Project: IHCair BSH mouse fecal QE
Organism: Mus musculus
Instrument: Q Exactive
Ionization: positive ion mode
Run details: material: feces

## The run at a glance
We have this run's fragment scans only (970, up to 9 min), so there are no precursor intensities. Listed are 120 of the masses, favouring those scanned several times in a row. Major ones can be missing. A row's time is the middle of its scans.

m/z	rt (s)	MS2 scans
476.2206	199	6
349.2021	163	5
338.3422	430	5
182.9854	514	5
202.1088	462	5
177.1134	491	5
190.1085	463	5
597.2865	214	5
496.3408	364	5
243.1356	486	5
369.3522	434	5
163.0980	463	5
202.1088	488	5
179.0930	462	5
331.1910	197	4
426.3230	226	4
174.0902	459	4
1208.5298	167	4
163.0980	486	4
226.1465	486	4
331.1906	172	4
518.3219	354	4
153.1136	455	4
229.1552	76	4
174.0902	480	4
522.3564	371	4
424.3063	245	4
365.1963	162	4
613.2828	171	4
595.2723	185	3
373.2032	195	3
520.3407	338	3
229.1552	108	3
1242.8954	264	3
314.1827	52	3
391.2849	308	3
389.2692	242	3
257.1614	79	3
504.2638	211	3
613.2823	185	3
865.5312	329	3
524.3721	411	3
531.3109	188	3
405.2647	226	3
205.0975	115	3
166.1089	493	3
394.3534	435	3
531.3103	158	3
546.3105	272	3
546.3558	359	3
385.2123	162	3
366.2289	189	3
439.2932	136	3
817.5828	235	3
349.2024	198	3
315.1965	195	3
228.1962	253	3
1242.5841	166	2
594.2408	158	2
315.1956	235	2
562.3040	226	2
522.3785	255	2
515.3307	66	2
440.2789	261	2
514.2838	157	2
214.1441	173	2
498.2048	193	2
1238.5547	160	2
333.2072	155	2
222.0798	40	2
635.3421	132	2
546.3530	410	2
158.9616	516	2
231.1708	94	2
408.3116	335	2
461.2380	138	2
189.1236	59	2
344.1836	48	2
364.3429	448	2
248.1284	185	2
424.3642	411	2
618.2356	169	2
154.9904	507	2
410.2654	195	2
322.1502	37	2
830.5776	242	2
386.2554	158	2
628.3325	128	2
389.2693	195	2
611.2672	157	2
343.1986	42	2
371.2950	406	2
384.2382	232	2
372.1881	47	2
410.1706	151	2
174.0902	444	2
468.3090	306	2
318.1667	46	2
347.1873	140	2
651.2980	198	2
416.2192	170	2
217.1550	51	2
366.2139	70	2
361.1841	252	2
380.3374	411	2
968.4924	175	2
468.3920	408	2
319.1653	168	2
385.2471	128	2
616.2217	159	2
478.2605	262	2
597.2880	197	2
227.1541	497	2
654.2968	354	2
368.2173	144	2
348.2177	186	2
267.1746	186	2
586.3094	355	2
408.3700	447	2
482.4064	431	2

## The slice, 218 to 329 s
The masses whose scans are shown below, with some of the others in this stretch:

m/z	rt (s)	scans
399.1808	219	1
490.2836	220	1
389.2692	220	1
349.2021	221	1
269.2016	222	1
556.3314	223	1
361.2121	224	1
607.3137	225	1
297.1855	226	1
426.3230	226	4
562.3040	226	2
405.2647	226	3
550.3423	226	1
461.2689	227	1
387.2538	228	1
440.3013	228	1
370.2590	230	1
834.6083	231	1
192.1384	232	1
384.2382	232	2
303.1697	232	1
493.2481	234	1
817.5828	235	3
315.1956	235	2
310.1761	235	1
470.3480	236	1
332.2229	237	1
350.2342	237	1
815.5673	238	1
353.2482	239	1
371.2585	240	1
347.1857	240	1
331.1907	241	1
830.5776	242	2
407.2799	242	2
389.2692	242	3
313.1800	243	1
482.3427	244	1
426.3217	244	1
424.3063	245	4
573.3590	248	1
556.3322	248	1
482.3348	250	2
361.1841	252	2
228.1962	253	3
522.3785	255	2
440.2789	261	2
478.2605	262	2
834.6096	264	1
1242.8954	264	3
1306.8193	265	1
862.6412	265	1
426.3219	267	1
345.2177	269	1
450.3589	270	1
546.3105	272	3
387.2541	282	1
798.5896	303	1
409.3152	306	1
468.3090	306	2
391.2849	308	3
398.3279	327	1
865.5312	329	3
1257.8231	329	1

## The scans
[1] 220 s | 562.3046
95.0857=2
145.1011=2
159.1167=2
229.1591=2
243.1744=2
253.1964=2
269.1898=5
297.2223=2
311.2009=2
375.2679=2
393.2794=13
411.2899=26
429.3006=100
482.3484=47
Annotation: The ion is C27H48NO9S+. This scan alone may not settle the call.

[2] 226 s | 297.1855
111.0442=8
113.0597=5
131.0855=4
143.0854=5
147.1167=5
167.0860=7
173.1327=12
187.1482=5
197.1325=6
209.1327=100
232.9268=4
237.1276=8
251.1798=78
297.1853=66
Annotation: Likely formula C20H24O2 ([M+H]+, ion C20H25O2+).
Candidates for C20H24O2 [M+H]+, with the chance of each: 44% CC(C)c1ccc2c(c1)CCC1C3=C(CCC21C)C(=O)OC3; 56% not listed
Peak assignments: 297.1853 precursor; 251.1798 C19H23+ loss of CH2O2; 237.1276 C17H17O+ loss of C3H8O; 209.1327 C16H17+ loss of C4H8O2; 197.1325 C15H17+; 187.1482 C14H19+; 173.1327 C13H17+; 167.0860 C13H11+; 147.1167 C11H15+; 143.0854 C11H11+; 113.0597 C6H9O2+; 111.0442 C6H7O2+

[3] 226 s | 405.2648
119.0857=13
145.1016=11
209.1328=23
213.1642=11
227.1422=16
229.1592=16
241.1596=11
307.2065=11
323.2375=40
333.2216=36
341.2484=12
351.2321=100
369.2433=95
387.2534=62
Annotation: Likely formula C24H36O5 ([M+H]+, ion C24H37O5+). Class: Steroids and steroid derivatives.
Candidates for C24H36O5 [M+H]+, with the chance of each: 15% 12alpha-hydroxy-3,7-diketocholanic acid, CC(CCC(=O)O)C1CCC2C3C(=O)CC4CC(=O)CCC4(C)C3CC(O)C12C; 9% 3alpha,12alpha-Dihydroxy-6-oxo-5beta-chol-7-en-24-oic Acid, CC(CCC(=O)O)C1CCC2C3=CC(=O)C4CC(O)CCC4(C)C3CC(O)C21C; 4% 6,7-diketolithocholic acid, CC(CCC(=O)O)C1CCC2C3C(=O)C(=O)C4CC(O)CCC4(C)C3CCC12C; 4% 3alpha-Hydroxy-1,7-dioxo-5beta-cholan-24-oic Acid, CC(CCC(=O)O)C1CCC2C3C(=O)CC4CC(O)CC(=O)C4(C)C3CCC12C; 3% 2beta,3beta-Dihydroxy-6-oxo-5alpha-chol-7-en-24-oic acid, CC(CCC(=O)O)C1CCC2C3=CC(=O)C4CC(O)C(O)CC4(C)C3CCC21C; 65% not listed
Peak assignments: 387.2534 C24H35O4+ loss of H2O; 369.2433 C24H33O3+ loss of 2 H2O; 351.2321 C24H31O2+ loss of 3 H2O; 341.2484 C23H33O2+ loss of CH2O2 + H2O; 333.2216 C24H29O+; 323.2375 C23H31O+; 307.2065 C22H27O+; 241.1596 C17H21O+; 229.1592 C16H21O+; 213.1642 C16H21+; 209.1328 C16H17+; 145.1016 C11H13+; 119.0857 C9H11+

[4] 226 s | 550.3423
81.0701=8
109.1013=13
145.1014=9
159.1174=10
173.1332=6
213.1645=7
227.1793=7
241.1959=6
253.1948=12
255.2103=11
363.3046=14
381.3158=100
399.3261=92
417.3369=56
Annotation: Likely formula C27H48O8S ([M+NH4]+, ion C27H52NO8S+).

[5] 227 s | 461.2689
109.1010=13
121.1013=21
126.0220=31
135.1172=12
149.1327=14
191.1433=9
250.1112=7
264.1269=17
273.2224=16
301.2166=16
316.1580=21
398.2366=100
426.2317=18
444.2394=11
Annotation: Likely formula C22H37NO6S ([M+NH4]+, ion C22H41N2O6S+).
Peak assignments: 426.2317 C22H36NO5S+ loss of H2O + NH3; 398.2366 C21H36NO4S+ loss of CH5NO2; 316.1580 C15H26NO4S+; 301.2166 C20H29O2+; 273.2224 C19H29O+; 264.1269 C11H22NO4S+; 250.1112 C10H20NO4S+; 191.1433 C13H19O+; 149.1327 C11H17+; 135.1172 C10H15+; 126.0220 C2H8NO3S+; 121.1013 C9H13+; 109.1010 C8H13+

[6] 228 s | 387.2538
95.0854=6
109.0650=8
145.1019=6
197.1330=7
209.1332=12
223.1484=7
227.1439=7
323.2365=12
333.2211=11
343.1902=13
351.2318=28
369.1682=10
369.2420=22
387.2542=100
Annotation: The ion is C24H35O4+. Class: Steroids and steroid derivatives.
Peak assignments: 387.2542 precursor; 369.2420 C24H33O3+ loss of H2O; 351.2318 C24H31O2+ loss of 2 H2O; 343.1902 C21H27O4+ loss of C3H8; 333.2211 C24H29O+ loss of 3 H2O; 323.2365 C23H31O+ loss of CH2O2 + H2O; 227.1439 C16H19O+; 223.1484 C17H19+; 209.1332 C16H17+; 197.1330 C15H17+; 145.1019 C11H13+; 109.0650 C7H9O+; 95.0854 C7H11+

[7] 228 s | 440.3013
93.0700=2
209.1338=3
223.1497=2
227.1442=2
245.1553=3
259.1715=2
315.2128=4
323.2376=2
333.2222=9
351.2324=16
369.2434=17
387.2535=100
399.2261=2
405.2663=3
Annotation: Likely formula C24H38O6 ([M+NH4]+, ion C24H42NO6+). Class: Steroids and steroid derivatives.
Candidates for C24H38O6 [M+NH4]+, with the chance of each: 15% CC(CCC(=O)O)C1CCC2C3C(=O)C(O)C4CC(O)CCC4(C)C3CC(O)C12C; 11% CC(CCC(=O)O)C1CCC2C3C(O)CC4CC(O)CCC4(C)C3C(=O)C(O)C12C; 5% CC(CCC(=O)O)C1CCC2C3C(O)CC4CC(=O)C(O)CC4(C)C3CC(O)C12C; 69% not listed
Peak assignments: 387.2535 C24H35O4+ loss of 2 H2O + NH3; 369.2434 C24H33O3+; 351.2324 C24H31O2+

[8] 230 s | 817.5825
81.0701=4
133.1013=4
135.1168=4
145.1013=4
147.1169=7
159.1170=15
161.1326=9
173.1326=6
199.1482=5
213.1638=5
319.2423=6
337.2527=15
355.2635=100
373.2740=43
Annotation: The ion is C48H81O10+. Class: Steroids and steroid derivatives.
Peak assignments: 373.2740 C24H37O3+; 355.2635 C24H35O2+; 337.2527 C24H33O+; 319.2423 C24H31+; 213.1638 C16H21+; 199.1482 C15H19+; 173.1326 C13H17+; 161.1326 C12H17+; 159.1170 C12H15+; 147.1169 C11H15+; 145.1013 C11H13+; 135.1168 C10H15+; 81.0701 C6H9+

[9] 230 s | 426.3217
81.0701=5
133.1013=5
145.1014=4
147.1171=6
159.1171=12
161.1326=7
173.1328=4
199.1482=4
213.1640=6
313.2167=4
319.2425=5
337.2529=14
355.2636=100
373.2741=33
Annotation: Likely Muricholic acid, CC(CCC(=O)O)C1CCC2C3C(O)C(O)C4CC(O)CCC4(C)C3CCC12C (C24H40O5, [M+NH4]+). Class: Steroids and steroid derivatives.
Candidates for C24H40O5 [M+NH4]+, with the chance of each: 73% Muricholic acid, CC(CCC(=O)O)C1CCC2C3C(O)C(O)C4CC(O)CCC4(C)C3CCC12C; 5% CC(CCC(=O)O)C1CCC2C3C(O)CC4CC(O)CCC4(C)C3C(O)CC12C; 22% not listed
Peak assignments: 373.2741 C24H37O3+ loss of 2 H2O + NH3; 355.2636 C24H35O2+; 337.2529 C24H33O+; 213.1640 C16H21+; 173.1328 C13H17+; 161.1326 C12H17+; 159.1171 C12H15+; 147.1171 C11H15+; 133.1013 C10H13+; 81.0701 C6H9+

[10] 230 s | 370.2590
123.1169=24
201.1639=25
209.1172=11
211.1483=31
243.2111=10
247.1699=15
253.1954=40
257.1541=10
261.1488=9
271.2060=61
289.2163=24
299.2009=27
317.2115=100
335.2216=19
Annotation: Likely formula C20H32O5 ([M+NH4]+, ion C20H36NO5+).
Peak assignments: 335.2216 C20H31O4+ loss of H2O + NH3; 317.2115 C20H29O3+ loss of 2 H2O + NH3; 299.2009 C20H27O2+; 289.2163 C19H29O2+; 271.2060 C19H27O+; 257.1541 C17H21O2+; 253.1954 C19H25+; 243.2111 C18H27+; 209.1172 C12H17O3+; 201.1639 C15H21+; 123.1169 C9H15+

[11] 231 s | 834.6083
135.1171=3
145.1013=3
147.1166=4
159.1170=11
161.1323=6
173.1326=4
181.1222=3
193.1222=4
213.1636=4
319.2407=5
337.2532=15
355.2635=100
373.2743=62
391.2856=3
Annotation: Ion formula probably C48H84NO10+.
Peak assignments: 373.2743 C24H37O3+; 355.2635 C24H35O2+; 337.2532 C24H33O+; 213.1636 C16H21+; 161.1323 C12H17+; 159.1170 C12H15+

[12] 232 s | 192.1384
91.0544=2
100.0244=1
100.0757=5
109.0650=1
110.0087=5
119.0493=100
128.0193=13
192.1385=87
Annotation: The ion is C12H18NO+. Class: Benzene and substituted derivatives.
Peak assignments: 192.1385 precursor; 119.0493 C8H7O+ loss of C4H11N; 100.0757 C5H10NO+ loss of C7H8

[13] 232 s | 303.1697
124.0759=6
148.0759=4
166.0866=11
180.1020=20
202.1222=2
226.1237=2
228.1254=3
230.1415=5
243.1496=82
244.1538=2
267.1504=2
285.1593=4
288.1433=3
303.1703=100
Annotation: Tentatively CCC1=C(C)C(=O)NC1=Cc1[nH]c(C)c(CCC(=O)O)c1C or a related isomer (C17H22N2O3, [M+H]+). Class: Tetrapyrroles and derivatives.
Candidates for C17H22N2O3 [M+H]+, with the chance of each: 29% CCC1=C(C)C(=O)NC1=Cc1[nH]c(C)c(CCC(=O)O)c1C; 5% CCC1=C(CC)C(=Cc2[nH]cc(CCC(=O)O)c2C)NC1=O; 4% CCC1=C(C)C(=O)NC1=Cc1cc(C)c(CCCC(=O)O)[nH]1; 62% not listed
Peak assignments: 303.1703 precursor; 285.1593 C17H21N2O2+ loss of H2O; 243.1496 C15H19N2O+ loss of C2H4O2; 180.1020 C10H14NO2+; 166.0866 C9H12NO2+; 148.0759 C9H10NO+; 124.0759 C7H10NO+

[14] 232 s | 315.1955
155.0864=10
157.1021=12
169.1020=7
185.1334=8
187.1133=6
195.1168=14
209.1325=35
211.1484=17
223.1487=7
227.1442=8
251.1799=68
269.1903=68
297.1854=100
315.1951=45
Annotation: The ion is C20H27O3+.
Peak assignments: 315.1951 precursor; 297.1854 C20H25O2+ loss of H2O; 269.1903 C19H25O+ loss of CH2O2; 251.1799 C19H23+ loss of CH2O2 + H2O; 227.1442 C16H19O+ loss of C4H8O2; 223.1487 C17H19+ loss of C3H8O3; 211.1484 C16H19+; 209.1325 C16H17+; 195.1168 C15H15+; 185.1334 C14H17+; 169.1020 C13H13+; 157.1021 C12H13+; 155.0864 C12H11+

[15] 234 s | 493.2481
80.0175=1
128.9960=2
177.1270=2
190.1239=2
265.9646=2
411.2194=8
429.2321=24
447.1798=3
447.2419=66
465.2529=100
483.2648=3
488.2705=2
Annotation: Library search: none. No formula scored well. Precursor loses CO to 465.2529, CH2O2 to 447.2419, CH2O2 + H2O to 429.2321.

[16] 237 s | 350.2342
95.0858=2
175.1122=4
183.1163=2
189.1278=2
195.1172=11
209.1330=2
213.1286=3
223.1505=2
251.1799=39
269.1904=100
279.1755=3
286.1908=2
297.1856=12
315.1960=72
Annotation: Tentatively CC(C)(O)c1ccc2c(c1)C(O)CC1C(C)(C(=O)O)CCCC21C or a related isomer (C20H28O4, [M+NH4]+).
Candidates for C20H28O4 [M+NH4]+, with the chance of each: 27% CC(C)(O)c1ccc2c(c1)C(O)CC1C(C)(C(=O)O)CCCC21C; 12% CC(CO)c1ccc2c(c1)C(O)CC1C(C)(C(=O)O)CCCC21C; 5% 1beta,7beta-Dihydroxydehydroabietic acid, CC(C)c1ccc2c(c1)C(O)CC1C(C)(C(=O)O)CCC(O)C21C; 3% CC(C)(O)c1ccc2c(c1)CCC1C(C)(C(=O)O)CCC(O)C21C; 3% CC(O)(CO)c1ccc2c(c1)CCC1C(C)(C(=O)O)CCCC21C; 50% not listed
Peak assignments: 315.1960 C20H27O3+ loss of H2O + NH3; 297.1856 C20H25O2+ loss of 2 H2O + NH3; 269.1904 C19H25O+; 251.1799 C19H23+; 175.1122 C12H15O+

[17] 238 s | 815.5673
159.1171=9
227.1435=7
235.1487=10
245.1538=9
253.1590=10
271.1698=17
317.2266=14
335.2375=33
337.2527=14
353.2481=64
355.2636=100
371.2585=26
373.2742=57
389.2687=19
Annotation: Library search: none. No formula scored well. By mass alone: 159.1171 C12H15+.

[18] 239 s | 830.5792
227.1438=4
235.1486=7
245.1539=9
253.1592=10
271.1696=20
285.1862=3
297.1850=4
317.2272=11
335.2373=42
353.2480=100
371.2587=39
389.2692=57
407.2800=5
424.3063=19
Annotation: [2M+NH4]+ of C24H38O5; probably 3-Dehydrocholic acid, CC(CCC(=O)O)C1CCC2C3C(O)CC4CC(=O)CCC4(C)C3CC(O)C12C or a near isomer. Another ion of the same compound would help confirm this.
Peak assignments: 424.3063 C24H42NO5+; 407.2800 C24H39O5+; 389.2692 C24H37O4+; 371.2587 C24H35O3+; 353.2480 C24H33O2+; 335.2373 C24H31O+; 317.2272 C24H29+; 297.1850 C20H25O2+; 271.1696 C18H23O2+; 253.1592 C18H21O+; 245.1539 C16H21O2+; 235.1486 C18H19+

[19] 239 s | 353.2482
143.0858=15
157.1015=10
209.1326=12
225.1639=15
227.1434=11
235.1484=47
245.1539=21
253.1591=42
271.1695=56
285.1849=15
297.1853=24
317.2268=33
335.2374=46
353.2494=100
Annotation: The ion is C24H33O2+. Class: Steroids and steroid derivatives. Possibly formed in the source.
Peak assignments: 353.2494 precursor; 335.2374 C24H31O+ loss of H2O; 317.2268 C24H29+ loss of 2 H2O; 297.1853 C20H25O2+ loss of C4H8; 285.1849 C19H25O2+ loss of C5H8; 271.1695 C18H23O2+ loss of C6H10; 253.1591 C18H21O+; 245.1539 C16H21O2+; 235.1484 C18H19+; 227.1434 C16H19O+; 225.1639 C17H21+; 209.1326 C16H17+; 157.1015 C12H13+; 143.0858 C11H11+

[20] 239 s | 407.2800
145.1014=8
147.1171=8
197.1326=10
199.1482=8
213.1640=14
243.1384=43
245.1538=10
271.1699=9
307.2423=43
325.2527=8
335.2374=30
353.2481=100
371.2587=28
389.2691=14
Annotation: Elutes with scan 18, and the two masses fit one molecule, C24H38O5, as [2M+NH4]+ there and [M+H]+ here. Going by this scan only: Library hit: 3-alpha-7-beta-12-keto; C24H38O5; [M+H]+; CC(CCC(=O)O)C1CCC2C3C(O)CC4CC(O)CCC4(C)C3CC(=O)C12C. Class: Lipids and lipid-like molecules > Steroids and steroid derivatives.
Peak assignments: 389.2691 C24H37O4+ loss of H2O; 371.2587 C24H35O3+ loss of 2 H2O; 353.2481 C24H33O2+ loss of 3 H2O; 335.2374 C24H31O+; 325.2527 C23H33O+; 307.2423 C23H31+; 245.1538 C16H21O2+; 213.1640 C16H21+; 199.1482 C15H19+; 197.1326 C15H17+; 147.1171 C11H15+; 145.1014 C11H13+

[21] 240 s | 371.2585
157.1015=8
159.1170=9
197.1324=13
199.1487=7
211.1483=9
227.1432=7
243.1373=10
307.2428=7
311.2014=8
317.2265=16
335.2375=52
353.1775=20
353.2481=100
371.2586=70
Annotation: Comes out with scan 18, and together they fit one molecule, C24H38O5, as [2M+NH4]+ there and [M+H-2H2O]+ here. The ion is then C24H35O3+.
Peak assignments: 371.2586 precursor; 353.2481 C24H33O2+ loss of H2O; 335.2375 C24H31O+ loss of 2 H2O; 317.2265 C24H29+ loss of 3 H2O; 311.2014 C21H27O2+ loss of C3H8O; 307.2428 C23H31+ loss of CH2O2 + H2O; 243.1373 C16H19O2+; 227.1432 C16H19O+; 211.1483 C16H19+; 199.1487 C15H19+; 197.1324 C15H17+; 159.1170 C12H15+; 157.1015 C12H13+

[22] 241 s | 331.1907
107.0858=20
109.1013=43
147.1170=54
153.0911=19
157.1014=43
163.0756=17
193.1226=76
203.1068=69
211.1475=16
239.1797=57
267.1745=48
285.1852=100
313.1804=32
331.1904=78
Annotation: The ion is C20H27O4+.
Peak assignments: 331.1904 precursor; 313.1804 C20H25O3+ loss of H2O; 285.1852 C19H25O2+ loss of CH2O2; 267.1745 C19H23O+ loss of CH2O2 + H2O; 239.1797 C18H23+ loss of C2H4O4; 211.1475 C16H19+; 203.1068 C13H15O2+; 193.1226 C12H17O2+; 163.0756 C10H11O2+; 157.1014 C12H13+; 153.0911 C9H13O2+; 147.1170 C11H15+; 109.1013 C8H13+; 107.0858 C8H11+

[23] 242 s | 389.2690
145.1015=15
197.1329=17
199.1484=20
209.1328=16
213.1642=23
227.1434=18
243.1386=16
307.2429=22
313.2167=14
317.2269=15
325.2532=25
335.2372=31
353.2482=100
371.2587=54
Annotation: Comes out with scan 18, and the two masses fit one molecule, C24H38O5, as [2M+NH4]+ there and [M+H-H2O]+ here. That would make the ion C24H37O4+.
Peak assignments: 371.2587 C24H35O3+ loss of H2O; 353.2482 C24H33O2+ loss of 2 H2O; 335.2372 C24H31O+ loss of 3 H2O; 325.2532 C23H33O+ loss of CH2O2 + H2O; 317.2269 C24H29+; 313.2167 C21H29O2+ loss of C3H8O2; 307.2429 C23H31+; 243.1386 C16H19O2+; 227.1434 C16H19O+; 213.1642 C16H21+; 209.1328 C16H17+; 199.1484 C15H19+; 197.1329 C15H17+; 145.1015 C11H13+

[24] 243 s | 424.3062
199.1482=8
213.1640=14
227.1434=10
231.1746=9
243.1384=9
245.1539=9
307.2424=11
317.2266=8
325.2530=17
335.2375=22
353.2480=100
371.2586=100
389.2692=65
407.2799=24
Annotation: Elutes with scan 18, and together they fit one molecule, C24H38O5, as [2M+NH4]+ there and [M+NH4]+ here. From this scan alone: [M+NH4]+ of C24H38O5; probably 3-alpha-7-beta-12-keto, CC(CCC(=O)O)C1CCC2C3C(O)CC4CC(O)CCC4(C)C3CC(=O)C12C or a near isomer. Class: Steroids and steroid derivatives.
Candidates for C24H38O5 [M+NH4]+, with the chance of each: 38% 3-alpha-7-beta-12-keto, CC(CCC(=O)O)C1CCC2C3C(O)CC4CC(O)CCC4(C)C3CC(=O)C12C; 5% CC(CCC(=O)O)C1CCC2C3C(=O)C(O)C4CC(O)CCC4(C)C3CCC12C; 4% 3alpha,12beta-Dihydroxy-11-oxo-5beta-cholan-24-oic Acid, CC(CCC(=O)O)C1CCC2C3CCC4CC(O)CCC4(C)C3C(=O)C(O)C12C; 3% CC(CCC(=O)O)C1CCC2C3OC(=O)CC4CC(O)CCC4(C)C3CCC12C; 3% CC(CCC(=O)O)C1CC(=O)C2C3CCC4CC(O)CCC4(C)C3CC(O)C12C; 47% not listed
Peak assignments: 407.2799 C24H39O5+ loss of NH3; 389.2692 C24H37O4+ loss of H2O + NH3; 371.2586 C24H35O3+ loss of 2 H2O + NH3; 353.2480 C24H33O2+; 335.2375 C24H31O+; 325.2530 C23H33O+; 307.2424 C23H31+; 231.1746 C16H23O+; 227.1434 C16H19O+; 213.1640 C16H21+; 199.1482 C15H19+

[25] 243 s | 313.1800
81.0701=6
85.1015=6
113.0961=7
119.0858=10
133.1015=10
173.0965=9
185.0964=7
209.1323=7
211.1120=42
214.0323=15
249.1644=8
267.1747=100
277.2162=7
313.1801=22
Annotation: The ion is C20H25O3+.
Peak assignments: 313.1801 precursor; 267.1747 C19H23O+ loss of CH2O2; 249.1644 C19H21+ loss of CH2O2 + H2O; 211.1120 C15H15O+; 209.1323 C16H17+; 185.0964 C13H13O+; 173.0965 C12H13O+; 133.1015 C10H13+; 119.0858 C9H11+; 113.0961 C7H13O+; 85.1015 C6H13+; 81.0701 C6H9+

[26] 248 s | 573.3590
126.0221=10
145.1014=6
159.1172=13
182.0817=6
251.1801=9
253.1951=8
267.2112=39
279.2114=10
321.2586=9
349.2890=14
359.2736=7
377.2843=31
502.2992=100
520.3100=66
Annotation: Likely formula C29H49NO7S ([M+NH4]+, ion C29H53N2O7S+). Class: Steroids and steroid derivatives.
Peak assignments: 520.3100 C29H46NO5S+ loss of 2 H2O + NH3; 502.2992 C29H44NO4S+; 321.2586 C16H37N2O2S+; 267.2112 C20H27+; 253.1951 C19H25+; 182.0817 C9H12NO3+; 159.1172 C12H15+; 145.1014 C11H13+; 126.0221 C2H8NO3S+

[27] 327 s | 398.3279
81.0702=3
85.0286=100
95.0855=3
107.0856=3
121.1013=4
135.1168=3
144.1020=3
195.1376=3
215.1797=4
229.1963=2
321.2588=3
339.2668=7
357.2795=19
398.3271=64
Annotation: Likely formula C23H44NO4 ([M]+, ion C23H44NO4+). Class: Fatty Acyls.
Peak assignments: 398.3271 precursor; 85.0286 C4H5O2+

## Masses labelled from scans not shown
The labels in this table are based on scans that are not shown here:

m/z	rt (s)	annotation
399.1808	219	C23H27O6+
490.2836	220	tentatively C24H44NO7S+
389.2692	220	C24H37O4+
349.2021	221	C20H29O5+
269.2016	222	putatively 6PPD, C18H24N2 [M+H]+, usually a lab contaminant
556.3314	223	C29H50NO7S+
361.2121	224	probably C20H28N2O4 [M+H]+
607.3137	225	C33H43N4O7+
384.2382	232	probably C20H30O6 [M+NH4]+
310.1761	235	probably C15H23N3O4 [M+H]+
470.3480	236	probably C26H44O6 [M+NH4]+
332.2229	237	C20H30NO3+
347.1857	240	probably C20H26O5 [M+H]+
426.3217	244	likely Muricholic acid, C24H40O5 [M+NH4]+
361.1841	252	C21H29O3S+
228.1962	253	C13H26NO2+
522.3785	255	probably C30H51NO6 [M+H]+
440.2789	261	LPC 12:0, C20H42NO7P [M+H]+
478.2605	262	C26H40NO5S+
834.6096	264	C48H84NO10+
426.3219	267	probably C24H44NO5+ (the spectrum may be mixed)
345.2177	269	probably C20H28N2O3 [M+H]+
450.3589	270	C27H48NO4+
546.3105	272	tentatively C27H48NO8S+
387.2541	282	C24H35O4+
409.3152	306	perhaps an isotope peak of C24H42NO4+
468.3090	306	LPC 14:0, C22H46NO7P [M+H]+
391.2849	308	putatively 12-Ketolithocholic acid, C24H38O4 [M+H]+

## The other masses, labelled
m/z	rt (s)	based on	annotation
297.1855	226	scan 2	probably C20H24O2 [M+H]+
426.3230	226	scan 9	likely Muricholic acid, C24H40O5 [M+NH4]+
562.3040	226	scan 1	probably C27H48NO9S+
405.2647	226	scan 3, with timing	probably [M+H-H2O]+ of the molecule that gives 440.3013 (C24H38O6)
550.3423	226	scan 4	probably C27H48O8S [M+NH4]+
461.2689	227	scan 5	probably C22H37NO6S [M+NH4]+
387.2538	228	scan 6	C24H35O4+
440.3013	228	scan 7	probably C24H38O6 [M+NH4]+
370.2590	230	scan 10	probably C20H32O5 [M+NH4]+
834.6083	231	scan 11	tentatively C48H84NO10+
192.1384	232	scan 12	C12H18NO+
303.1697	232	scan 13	tentatively CCC1=C(C)C(=O)NC1=Cc1[nH]c(C)c(CCC(=O)O)c1C or an isomer, C17H22N2O3 [M+H]+
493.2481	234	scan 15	no label
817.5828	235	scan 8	C48H81O10+
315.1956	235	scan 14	C20H27O3+
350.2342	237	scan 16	tentatively CC(C)(O)c1ccc2c(c1)C(O)CC1C(C)(C(=O)O)CCCC21C or an isomer, C20H28O4 [M+NH4]+
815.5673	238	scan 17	no label
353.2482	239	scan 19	C24H33O2+
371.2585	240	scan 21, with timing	probably [M+H-2H2O]+ of the molecule that gives 407.2799 (putatively 3-alpha-7-beta-12-keto)
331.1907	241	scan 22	C20H27O4+
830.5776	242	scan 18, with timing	likely 3-Dehydrocholic acid or an isomer, C24H38O5 [2M+NH4]+, though it may just be [2M+NH4]+ of the molecule that gives 407.2799 (putatively 3-alpha-7-beta-12-keto)
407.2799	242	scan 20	putatively 3-alpha-7-beta-12-keto, C24H38O5 [M+H]+
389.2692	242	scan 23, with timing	probably [M+H-H2O]+ of the molecule that gives 407.2799 (putatively 3-alpha-7-beta-12-keto)
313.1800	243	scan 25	C20H25O3+
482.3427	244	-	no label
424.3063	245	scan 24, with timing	probably [M+NH4]+ of the molecule that gives 407.2799 (putatively 3-alpha-7-beta-12-keto)
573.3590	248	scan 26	probably C29H49NO7S [M+NH4]+
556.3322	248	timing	probably [M+H]+ of the molecule that gives 573.3590 (C29H49NO7S)
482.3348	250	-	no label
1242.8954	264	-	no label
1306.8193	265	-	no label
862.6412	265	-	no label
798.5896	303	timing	probably [2M+NH4]+ of the molecule that gives 391.2849 (putatively 12-Ketolithocholic acid)
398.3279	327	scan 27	probably C23H44NO4 [M]+
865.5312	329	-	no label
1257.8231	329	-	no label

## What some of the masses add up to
- At 228 s, 2 masses probably come from one molecule, C24H38O6: 440.3013 [M+NH4]+ and 405.2647 [M+H-H2O]+.
- At 242 s, 4 masses probably come from one molecule, putatively 3-alpha-7-beta-12-keto (C24H38O5): 407.2799 [M+H]+, 424.3063 [M+NH4]+, 389.2692 [M+H-H2O]+ and 371.2585 [M+H-2H2O]+.
- At 248 s, 2 masses probably come from one molecule, C29H49NO7S: 573.3590 [M+NH4]+ and 556.3322 [M+H]+.
- At 308 s, 2 masses probably come from one molecule, putatively 12-Ketolithocholic acid (C24H38O4): 391.2849 [M+H]+ and 798.5896 [2M+NH4]+.